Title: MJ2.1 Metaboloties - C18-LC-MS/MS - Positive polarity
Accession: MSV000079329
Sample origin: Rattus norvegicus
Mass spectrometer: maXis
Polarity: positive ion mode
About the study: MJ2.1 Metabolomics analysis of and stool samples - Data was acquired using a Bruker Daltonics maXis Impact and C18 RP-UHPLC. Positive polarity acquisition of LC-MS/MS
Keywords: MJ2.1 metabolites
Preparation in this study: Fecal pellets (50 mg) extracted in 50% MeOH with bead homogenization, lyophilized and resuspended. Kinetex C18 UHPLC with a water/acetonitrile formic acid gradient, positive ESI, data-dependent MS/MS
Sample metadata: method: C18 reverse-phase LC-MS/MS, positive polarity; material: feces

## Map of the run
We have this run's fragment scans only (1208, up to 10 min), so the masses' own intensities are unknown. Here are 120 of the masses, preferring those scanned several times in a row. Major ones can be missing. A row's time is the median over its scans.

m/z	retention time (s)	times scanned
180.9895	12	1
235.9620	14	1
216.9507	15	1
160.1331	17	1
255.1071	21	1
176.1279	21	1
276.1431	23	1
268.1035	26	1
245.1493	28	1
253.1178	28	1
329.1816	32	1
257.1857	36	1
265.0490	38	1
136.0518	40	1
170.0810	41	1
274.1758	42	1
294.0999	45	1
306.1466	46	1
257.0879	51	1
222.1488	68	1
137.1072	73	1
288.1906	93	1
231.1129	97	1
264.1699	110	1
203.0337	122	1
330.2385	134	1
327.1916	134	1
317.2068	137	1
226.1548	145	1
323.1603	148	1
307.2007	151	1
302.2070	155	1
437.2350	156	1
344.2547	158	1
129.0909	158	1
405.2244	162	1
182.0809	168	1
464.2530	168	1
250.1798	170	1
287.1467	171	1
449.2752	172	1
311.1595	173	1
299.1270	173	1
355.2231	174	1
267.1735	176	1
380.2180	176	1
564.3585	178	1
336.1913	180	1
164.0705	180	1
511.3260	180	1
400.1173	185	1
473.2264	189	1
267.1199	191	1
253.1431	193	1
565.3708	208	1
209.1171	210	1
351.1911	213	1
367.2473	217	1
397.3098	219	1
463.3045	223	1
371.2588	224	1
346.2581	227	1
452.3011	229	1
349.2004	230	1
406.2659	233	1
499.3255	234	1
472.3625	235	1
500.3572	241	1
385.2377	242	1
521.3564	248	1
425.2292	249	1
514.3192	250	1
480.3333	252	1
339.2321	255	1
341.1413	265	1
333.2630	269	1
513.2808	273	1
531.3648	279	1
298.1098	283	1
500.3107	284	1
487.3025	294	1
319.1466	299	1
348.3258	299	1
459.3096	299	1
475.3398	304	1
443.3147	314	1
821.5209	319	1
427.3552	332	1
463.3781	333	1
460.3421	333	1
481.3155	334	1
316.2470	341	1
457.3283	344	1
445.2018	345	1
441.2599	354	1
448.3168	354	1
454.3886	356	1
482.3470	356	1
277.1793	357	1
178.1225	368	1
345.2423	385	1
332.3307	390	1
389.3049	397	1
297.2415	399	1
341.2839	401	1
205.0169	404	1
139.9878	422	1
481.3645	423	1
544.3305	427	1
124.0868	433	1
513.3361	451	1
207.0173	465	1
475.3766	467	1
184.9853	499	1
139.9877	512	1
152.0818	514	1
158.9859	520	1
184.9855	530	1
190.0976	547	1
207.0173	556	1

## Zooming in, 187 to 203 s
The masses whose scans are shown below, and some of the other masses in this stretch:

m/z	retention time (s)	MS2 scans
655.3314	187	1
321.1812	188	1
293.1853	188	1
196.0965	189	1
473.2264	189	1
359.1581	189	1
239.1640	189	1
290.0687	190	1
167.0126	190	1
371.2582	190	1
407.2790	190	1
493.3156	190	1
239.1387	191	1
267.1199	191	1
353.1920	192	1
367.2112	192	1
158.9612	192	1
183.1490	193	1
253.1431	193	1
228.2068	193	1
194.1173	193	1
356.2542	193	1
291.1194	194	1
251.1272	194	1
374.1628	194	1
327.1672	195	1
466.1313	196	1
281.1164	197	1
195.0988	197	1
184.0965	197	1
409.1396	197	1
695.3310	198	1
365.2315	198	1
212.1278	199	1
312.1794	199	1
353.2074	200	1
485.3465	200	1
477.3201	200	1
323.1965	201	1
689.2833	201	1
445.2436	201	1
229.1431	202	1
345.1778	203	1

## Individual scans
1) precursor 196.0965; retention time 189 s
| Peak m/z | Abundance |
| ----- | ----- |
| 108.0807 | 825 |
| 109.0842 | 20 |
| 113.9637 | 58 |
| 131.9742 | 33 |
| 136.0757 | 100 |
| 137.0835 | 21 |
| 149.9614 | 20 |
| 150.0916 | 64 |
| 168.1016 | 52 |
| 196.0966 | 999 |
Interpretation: Composition C10H14NO3+; not identified further.
Peak formulas, by exact mass:
  108.0807 = C7H10N+ loss of C3H4O3
  136.0757 = C8H10NO+ loss of C2H4O2
  150.0916 = C9H12NO+ loss of CH2O2
  168.1016 = C9H14NO2+ loss of CO
  196.0966 = precursor

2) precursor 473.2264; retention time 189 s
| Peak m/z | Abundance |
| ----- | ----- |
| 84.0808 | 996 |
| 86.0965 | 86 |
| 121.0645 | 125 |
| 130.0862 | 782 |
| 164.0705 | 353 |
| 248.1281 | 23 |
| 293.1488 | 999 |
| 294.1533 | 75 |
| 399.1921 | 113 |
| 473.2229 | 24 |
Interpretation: Small ions: 130.0862 C6H12NO2+, 121.0645 C8H9O+, 86.0965 C5H12N+, 84.0808 C5H10N+. Often a marker: 84.0808 (lysine or pipecolate immonium); isomers are possible. Ranked ion formulas (unconfirmed): C25H33N2O7+ 0.08.

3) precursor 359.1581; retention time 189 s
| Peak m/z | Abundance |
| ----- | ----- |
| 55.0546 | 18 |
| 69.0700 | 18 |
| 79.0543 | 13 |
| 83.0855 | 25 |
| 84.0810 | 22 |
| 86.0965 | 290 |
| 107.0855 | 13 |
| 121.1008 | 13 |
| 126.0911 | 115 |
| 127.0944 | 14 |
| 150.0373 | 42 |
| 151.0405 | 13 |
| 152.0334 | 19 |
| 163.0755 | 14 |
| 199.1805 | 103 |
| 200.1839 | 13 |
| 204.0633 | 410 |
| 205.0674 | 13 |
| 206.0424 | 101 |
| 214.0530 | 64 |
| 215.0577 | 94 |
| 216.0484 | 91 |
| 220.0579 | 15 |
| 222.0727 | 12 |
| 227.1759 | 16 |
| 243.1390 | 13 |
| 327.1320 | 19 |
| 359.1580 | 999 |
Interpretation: Tentative composition C17H24N2NaO5+.
Peak formulas, by exact mass:
  55.0546 = C4H7+
  69.0700 = C5H9+
  83.0855 = C6H11+
  84.0810 = C5H10N+
  86.0965 = C5H12N+
  126.0911 = C7H12NO+
  152.0334 = C7H6NO3+
  204.0633 = C9H11NNaO3+ loss of C8H13NO2
  206.0424 = C8H9NNaO4+ loss of C9H15NO
  327.1320 = C16H20N2NaO4+ loss of CH4O
  359.1580 = precursor

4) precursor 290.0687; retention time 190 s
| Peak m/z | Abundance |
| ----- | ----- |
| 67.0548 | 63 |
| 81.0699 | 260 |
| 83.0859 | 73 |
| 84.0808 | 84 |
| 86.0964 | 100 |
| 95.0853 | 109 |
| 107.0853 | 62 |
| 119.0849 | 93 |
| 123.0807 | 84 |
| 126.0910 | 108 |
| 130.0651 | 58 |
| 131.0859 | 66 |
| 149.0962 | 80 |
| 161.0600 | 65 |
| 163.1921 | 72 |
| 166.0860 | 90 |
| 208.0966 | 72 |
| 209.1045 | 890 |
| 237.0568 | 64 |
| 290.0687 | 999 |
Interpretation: Ranked ion formulas (unconfirmed): C11H16NO6S+ 0.62. If right, neutral C11H15NO6S, [M+H]+. If C11H16NO6S+: fragment formulas: 208.0966 C11H14NO3+, 166.0860 C9H12NO2+, 161.0600 C10H9O2+, 149.0962 C10H13O+, 131.0859 C10H11+, 130.0651 C9H8N+, 126.0910 C7H12NO+, 123.0807 C8H11O+, 119.0849 C9H11+, 107.0853 C8H11+, 95.0853 C7H11+, 86.0964 C5H12N+, 84.0808 C5H10N+, 83.0859 C6H11+, 81.0699 C6H9+, 67.0548 C5H7+.

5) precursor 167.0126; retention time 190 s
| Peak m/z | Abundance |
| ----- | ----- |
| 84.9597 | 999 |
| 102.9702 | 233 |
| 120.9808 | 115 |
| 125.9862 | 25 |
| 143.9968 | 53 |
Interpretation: Reads as inorganic or metal-containing ion.

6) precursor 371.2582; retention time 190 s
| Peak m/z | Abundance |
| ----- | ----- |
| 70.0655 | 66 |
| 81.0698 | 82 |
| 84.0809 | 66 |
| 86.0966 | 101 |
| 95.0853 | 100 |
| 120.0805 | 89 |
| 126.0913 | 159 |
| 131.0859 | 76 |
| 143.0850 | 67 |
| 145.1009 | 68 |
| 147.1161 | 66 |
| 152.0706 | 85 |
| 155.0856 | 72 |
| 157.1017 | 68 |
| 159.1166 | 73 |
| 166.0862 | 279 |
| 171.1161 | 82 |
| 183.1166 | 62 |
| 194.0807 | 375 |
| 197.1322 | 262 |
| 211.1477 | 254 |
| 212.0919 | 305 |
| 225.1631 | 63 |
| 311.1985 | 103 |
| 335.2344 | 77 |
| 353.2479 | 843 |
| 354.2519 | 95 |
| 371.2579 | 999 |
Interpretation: Mass differences fit H2O to 353.2479. Small ions: 171.1161 C13H15+, 159.1166 C12H15+, 157.1017 C12H13+, 155.0856 C12H11+, 152.0706 C8H10NO2+, 147.1161 C11H15+, 145.1009 C11H13+, 143.0850 C11H11+, 131.0859 C10H11+, 126.0913 C7H12NO+, 120.0805 C8H10N+, 95.0853 C7H11+, 86.0966 C5H12N+, 84.0809 C5H10N+, 81.0698 C6H9+, 70.0655 C4H8N+.

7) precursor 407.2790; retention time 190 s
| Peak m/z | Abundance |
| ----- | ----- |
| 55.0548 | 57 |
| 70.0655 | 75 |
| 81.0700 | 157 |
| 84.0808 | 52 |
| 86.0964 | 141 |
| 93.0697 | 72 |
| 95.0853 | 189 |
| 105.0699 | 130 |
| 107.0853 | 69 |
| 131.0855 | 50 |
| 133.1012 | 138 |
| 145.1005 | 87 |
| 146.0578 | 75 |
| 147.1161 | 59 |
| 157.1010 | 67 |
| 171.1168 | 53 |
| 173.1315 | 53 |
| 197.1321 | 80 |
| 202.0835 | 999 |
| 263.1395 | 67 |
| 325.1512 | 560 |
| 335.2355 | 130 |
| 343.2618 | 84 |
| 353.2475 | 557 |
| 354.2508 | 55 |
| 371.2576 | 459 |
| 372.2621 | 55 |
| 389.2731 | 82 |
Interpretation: Mass differences fit 2 H2O to 371.2576, 3 H2O to 353.2475. Small ions: 171.1168 C13H15+, 157.1010 C12H13+, 147.1161 C11H15+, 145.1005 C11H13+, 133.1012 C10H13+, 131.0855 C10H11+, 107.0853 C8H11+, 105.0699 C8H9+, 95.0853 C7H11+, 93.0697 C7H9+, 86.0964 C5H12N+, 84.0808 C5H10N+, 81.0700 C6H9+, 70.0655 C4H8N+, 55.0548 C4H7+.

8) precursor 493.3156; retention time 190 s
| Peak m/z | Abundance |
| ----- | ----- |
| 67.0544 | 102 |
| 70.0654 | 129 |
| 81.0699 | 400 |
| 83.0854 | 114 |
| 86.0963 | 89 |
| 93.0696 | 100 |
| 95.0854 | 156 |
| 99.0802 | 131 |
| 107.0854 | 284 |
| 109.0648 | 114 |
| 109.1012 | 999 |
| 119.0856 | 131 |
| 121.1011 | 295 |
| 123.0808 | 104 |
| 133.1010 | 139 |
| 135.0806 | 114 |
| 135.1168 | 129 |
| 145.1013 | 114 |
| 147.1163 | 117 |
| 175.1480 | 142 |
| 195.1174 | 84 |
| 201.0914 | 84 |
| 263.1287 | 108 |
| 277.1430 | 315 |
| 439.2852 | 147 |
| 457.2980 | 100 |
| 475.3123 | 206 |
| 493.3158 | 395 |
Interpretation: Mass differences fit 3 H2O to 439.2852. Small ions: 147.1163 C11H15+, 145.1013 C11H13+, 135.1168 C10H15+, 135.0806 C9H11O+, 133.1010 C10H13+, 123.0808 C8H11O+, 121.1011 C9H13+, 119.0856 C9H11+, 109.1012 C8H13+, 109.0648 C7H9O+, 107.0854 C8H11+, 99.0802 C6H11O+, 95.0854 C7H11+, 93.0696 C7H9+, 86.0963 C5H12N+, 83.0854 C6H11+, 81.0699 C6H9+, 70.0654 C4H8N+, 67.0544 C5H7+.

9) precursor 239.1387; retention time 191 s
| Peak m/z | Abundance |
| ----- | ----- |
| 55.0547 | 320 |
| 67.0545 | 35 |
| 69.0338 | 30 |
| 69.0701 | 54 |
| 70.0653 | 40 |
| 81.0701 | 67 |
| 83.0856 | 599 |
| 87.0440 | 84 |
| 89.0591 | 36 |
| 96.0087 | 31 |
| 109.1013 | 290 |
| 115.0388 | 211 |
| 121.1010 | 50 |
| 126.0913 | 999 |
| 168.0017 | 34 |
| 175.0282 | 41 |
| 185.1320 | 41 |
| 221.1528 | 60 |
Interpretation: Tentative composition C12H19N2O3+.
Peak formulas, by exact mass:
  55.0547 = C4H7+ loss of C8H12N2O3
  69.0701 = C5H9+ loss of C7H10N2O3
  81.0701 = C6H9+ loss of C6H10N2O3
  83.0856 = C6H11+ loss of C6H8N2O3
  87.0440 = C4H7O2+ loss of C8H12N2O
  109.1013 = C8H13+ loss of C4H6N2O3
  115.0388 = C5H7O3+ loss of C7H12N2
  121.1010 = C9H13+ loss of C3H6N2O3
  126.0913 = C7H12NO+ loss of C5H7NO2

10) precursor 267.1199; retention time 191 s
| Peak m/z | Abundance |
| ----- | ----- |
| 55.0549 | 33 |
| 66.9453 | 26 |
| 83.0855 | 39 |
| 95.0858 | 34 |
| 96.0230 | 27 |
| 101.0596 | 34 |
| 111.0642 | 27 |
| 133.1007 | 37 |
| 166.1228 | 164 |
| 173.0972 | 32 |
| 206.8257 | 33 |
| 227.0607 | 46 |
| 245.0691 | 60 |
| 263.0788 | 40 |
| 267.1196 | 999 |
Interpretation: Composition C12H20NaO5+; not identified further. Another ion of the same compound would help confirm this.

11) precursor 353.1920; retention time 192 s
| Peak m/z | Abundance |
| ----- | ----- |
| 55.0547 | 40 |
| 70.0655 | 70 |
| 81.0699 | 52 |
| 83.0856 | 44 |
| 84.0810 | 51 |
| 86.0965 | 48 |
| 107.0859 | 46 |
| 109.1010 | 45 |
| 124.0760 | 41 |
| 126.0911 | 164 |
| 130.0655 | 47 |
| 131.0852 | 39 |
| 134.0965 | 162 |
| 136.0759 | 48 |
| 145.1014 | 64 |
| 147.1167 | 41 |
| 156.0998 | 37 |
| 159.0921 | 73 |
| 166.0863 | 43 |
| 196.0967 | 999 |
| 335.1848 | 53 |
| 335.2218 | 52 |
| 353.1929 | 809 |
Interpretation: Small ions: 145.1014 C11H13+, 134.0965 C9H12N+, 126.0911 C7H12NO+, 84.0810 C5H10N+, 81.0699 C6H9+, 70.0655 C4H8N+. Ranked ion formulas (unconfirmed): C14H29N2O8+ 0.16.

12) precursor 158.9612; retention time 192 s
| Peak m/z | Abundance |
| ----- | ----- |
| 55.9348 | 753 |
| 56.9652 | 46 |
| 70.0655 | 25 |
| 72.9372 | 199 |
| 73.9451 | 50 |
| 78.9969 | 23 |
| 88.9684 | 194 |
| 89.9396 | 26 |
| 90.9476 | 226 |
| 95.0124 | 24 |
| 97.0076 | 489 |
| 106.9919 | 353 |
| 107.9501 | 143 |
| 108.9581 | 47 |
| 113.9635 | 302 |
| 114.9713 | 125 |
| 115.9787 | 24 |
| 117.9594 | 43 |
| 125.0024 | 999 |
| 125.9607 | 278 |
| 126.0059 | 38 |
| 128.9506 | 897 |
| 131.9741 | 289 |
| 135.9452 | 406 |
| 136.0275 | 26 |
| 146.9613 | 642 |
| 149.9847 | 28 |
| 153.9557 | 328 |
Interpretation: Reads as inorganic or metal-containing ion.

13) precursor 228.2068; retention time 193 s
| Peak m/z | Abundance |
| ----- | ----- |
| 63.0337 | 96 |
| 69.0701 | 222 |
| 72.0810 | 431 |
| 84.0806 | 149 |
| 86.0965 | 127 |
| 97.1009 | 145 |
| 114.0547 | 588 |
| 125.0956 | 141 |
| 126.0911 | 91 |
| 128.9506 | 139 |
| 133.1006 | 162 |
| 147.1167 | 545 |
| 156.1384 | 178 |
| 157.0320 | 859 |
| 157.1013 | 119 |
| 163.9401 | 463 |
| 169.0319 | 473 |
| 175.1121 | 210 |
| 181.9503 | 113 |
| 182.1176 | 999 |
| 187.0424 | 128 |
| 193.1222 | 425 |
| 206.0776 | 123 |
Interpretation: Small ions: 156.1384 C9H18NO+, 126.0911 C7H12NO+, 97.1009 C7H13+, 86.0965 C5H12N+, 84.0806 C5H10N+, 72.0810 C4H10N+, 69.0701 C5H9+.

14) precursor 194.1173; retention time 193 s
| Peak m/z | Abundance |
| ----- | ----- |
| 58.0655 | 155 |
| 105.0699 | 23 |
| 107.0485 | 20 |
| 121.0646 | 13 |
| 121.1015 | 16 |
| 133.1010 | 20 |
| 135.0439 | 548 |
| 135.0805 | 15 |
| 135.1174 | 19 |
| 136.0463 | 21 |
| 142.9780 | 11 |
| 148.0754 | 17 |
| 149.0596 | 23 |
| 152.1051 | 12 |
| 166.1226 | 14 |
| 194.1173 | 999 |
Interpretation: [M]+ of C11H16NO2; best candidate, uncertain: (4-carboxyphenyl)methyl-trimethylazanium, C[N+](C)(C)Cc1ccc(C(=O)O)cc1.
Possible structures for C11H16NO2 [M]+ (probability):
  0.55 (4-carboxyphenyl)methyl-trimethylazanium, C[N+](C)(C)Cc1ccc(C(=O)O)cc1
  0.06 (3-carboxyphenyl)methyl-trimethylazanium, C[N+](C)(C)Cc1cccc(C(=O)O)c1
  0.39 something else
Peak formulas, by exact mass:
  58.0655 = C3H8N+ loss of C8H8O2
  105.0699 = C8H9+ loss of C3H7NO2
  135.0439 = C8H7O2+ loss of C3H9N
  149.0596 = C9H9O2+ loss of C2H7N
  194.1173 = precursor

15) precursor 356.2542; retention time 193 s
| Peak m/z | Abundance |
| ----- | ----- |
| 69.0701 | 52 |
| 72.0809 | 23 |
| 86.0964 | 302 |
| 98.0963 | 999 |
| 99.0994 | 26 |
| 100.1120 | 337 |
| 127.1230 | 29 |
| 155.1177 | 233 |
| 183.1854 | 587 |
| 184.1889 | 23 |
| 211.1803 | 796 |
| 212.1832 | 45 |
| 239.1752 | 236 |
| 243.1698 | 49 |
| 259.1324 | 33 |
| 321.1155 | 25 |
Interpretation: Tentative composition C18H34N3O4+.
Peak formulas, by exact mass:
  69.0701 = C5H9+
  86.0964 = C5H12N+
  98.0963 = C6H12N+
  100.1120 = C6H14N+
  155.1177 = C8H15N2O+
  183.1854 = C11H23N2+ loss of C7H11NO4
  211.1803 = C12H23N2O+ loss of C6H11NO3
  239.1752 = C13H23N2O2+ loss of C5H11NO2
  243.1698 = C12H23N2O3+ loss of C6H11NO

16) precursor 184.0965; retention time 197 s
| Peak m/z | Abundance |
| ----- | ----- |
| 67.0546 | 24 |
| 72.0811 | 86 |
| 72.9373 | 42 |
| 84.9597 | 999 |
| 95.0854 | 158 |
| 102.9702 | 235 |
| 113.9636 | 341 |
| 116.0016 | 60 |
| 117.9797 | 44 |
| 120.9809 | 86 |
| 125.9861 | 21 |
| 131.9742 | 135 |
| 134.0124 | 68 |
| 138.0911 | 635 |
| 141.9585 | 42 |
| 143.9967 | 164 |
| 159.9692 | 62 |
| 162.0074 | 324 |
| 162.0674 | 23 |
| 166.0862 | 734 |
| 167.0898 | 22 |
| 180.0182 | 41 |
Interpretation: Ion C9H14NO3+, likely [M+H]+ of C9H13NO3; structure open. Much of the strong signal is not assigned to this ion.

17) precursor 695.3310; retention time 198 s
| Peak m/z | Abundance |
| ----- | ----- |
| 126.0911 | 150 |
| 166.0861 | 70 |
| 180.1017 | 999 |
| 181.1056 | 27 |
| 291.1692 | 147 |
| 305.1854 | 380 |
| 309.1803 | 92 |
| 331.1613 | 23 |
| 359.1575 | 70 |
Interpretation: Small ions: 126.0911 C7H12NO+. Ranked ion formulas (unconfirmed): C41H47N2O8+ 0.10.

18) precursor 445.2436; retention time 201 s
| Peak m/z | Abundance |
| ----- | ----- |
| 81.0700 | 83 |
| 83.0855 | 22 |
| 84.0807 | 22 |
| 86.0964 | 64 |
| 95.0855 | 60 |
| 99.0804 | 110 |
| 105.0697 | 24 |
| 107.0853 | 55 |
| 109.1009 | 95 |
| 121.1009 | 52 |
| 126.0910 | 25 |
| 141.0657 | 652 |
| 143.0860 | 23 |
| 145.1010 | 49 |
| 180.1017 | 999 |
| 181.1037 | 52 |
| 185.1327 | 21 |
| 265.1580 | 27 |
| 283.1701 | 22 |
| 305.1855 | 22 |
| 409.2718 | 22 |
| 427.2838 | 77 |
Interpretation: Small ions: 141.0657 C6H9N2O2+, 121.1009 C9H13+, 109.1009 C8H13+, 107.0853 C8H11+, 99.0804 C6H11O+, 95.0855 C7H11+, 86.0964 C5H12N+, 81.0700 C6H9+. Ranked ion formulas (unconfirmed): C23H33N4O5+ 0.32.

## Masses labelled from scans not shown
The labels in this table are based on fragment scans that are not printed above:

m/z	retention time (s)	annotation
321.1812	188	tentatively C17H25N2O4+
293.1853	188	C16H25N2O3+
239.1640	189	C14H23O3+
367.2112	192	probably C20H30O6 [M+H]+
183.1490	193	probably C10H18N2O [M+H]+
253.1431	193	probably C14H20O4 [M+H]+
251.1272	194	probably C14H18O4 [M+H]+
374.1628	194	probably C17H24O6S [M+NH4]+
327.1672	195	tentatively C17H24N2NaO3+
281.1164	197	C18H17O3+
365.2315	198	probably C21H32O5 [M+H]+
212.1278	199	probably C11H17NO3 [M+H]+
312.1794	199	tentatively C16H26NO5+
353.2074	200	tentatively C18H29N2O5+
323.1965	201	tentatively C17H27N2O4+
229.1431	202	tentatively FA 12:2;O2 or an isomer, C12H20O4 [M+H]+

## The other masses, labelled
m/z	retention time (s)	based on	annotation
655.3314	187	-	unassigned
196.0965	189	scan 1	C10H14NO3+
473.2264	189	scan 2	unassigned
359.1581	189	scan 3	tentatively C17H24N2NaO5+
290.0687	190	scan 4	unassigned
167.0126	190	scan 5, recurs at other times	probably an inorganic or metal-containing ion (perhaps background, or a peak's tail)
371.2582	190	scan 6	unassigned
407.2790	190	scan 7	unassigned
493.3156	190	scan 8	unassigned
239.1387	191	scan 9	tentatively C12H19N2O3+
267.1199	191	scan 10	probably C12H20NaO5+
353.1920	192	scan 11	unassigned
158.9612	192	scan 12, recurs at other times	probably an inorganic or metal-containing ion (perhaps background, or a peak's tail)
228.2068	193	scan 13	unassigned
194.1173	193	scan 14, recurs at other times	tentatively (4-carboxyphenyl)methyl-trimethylazanium, C11H16NO2 [M]+, usually a lab contaminant (perhaps background, or a peak's tail)
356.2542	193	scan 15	tentatively C18H34N3O4+
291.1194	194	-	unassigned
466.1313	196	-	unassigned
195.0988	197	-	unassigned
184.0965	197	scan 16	probably C9H13NO3 [M+H]+ (the spectrum may be mixed)
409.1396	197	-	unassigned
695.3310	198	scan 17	unassigned
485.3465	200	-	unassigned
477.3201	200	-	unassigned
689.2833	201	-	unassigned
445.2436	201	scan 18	unassigned
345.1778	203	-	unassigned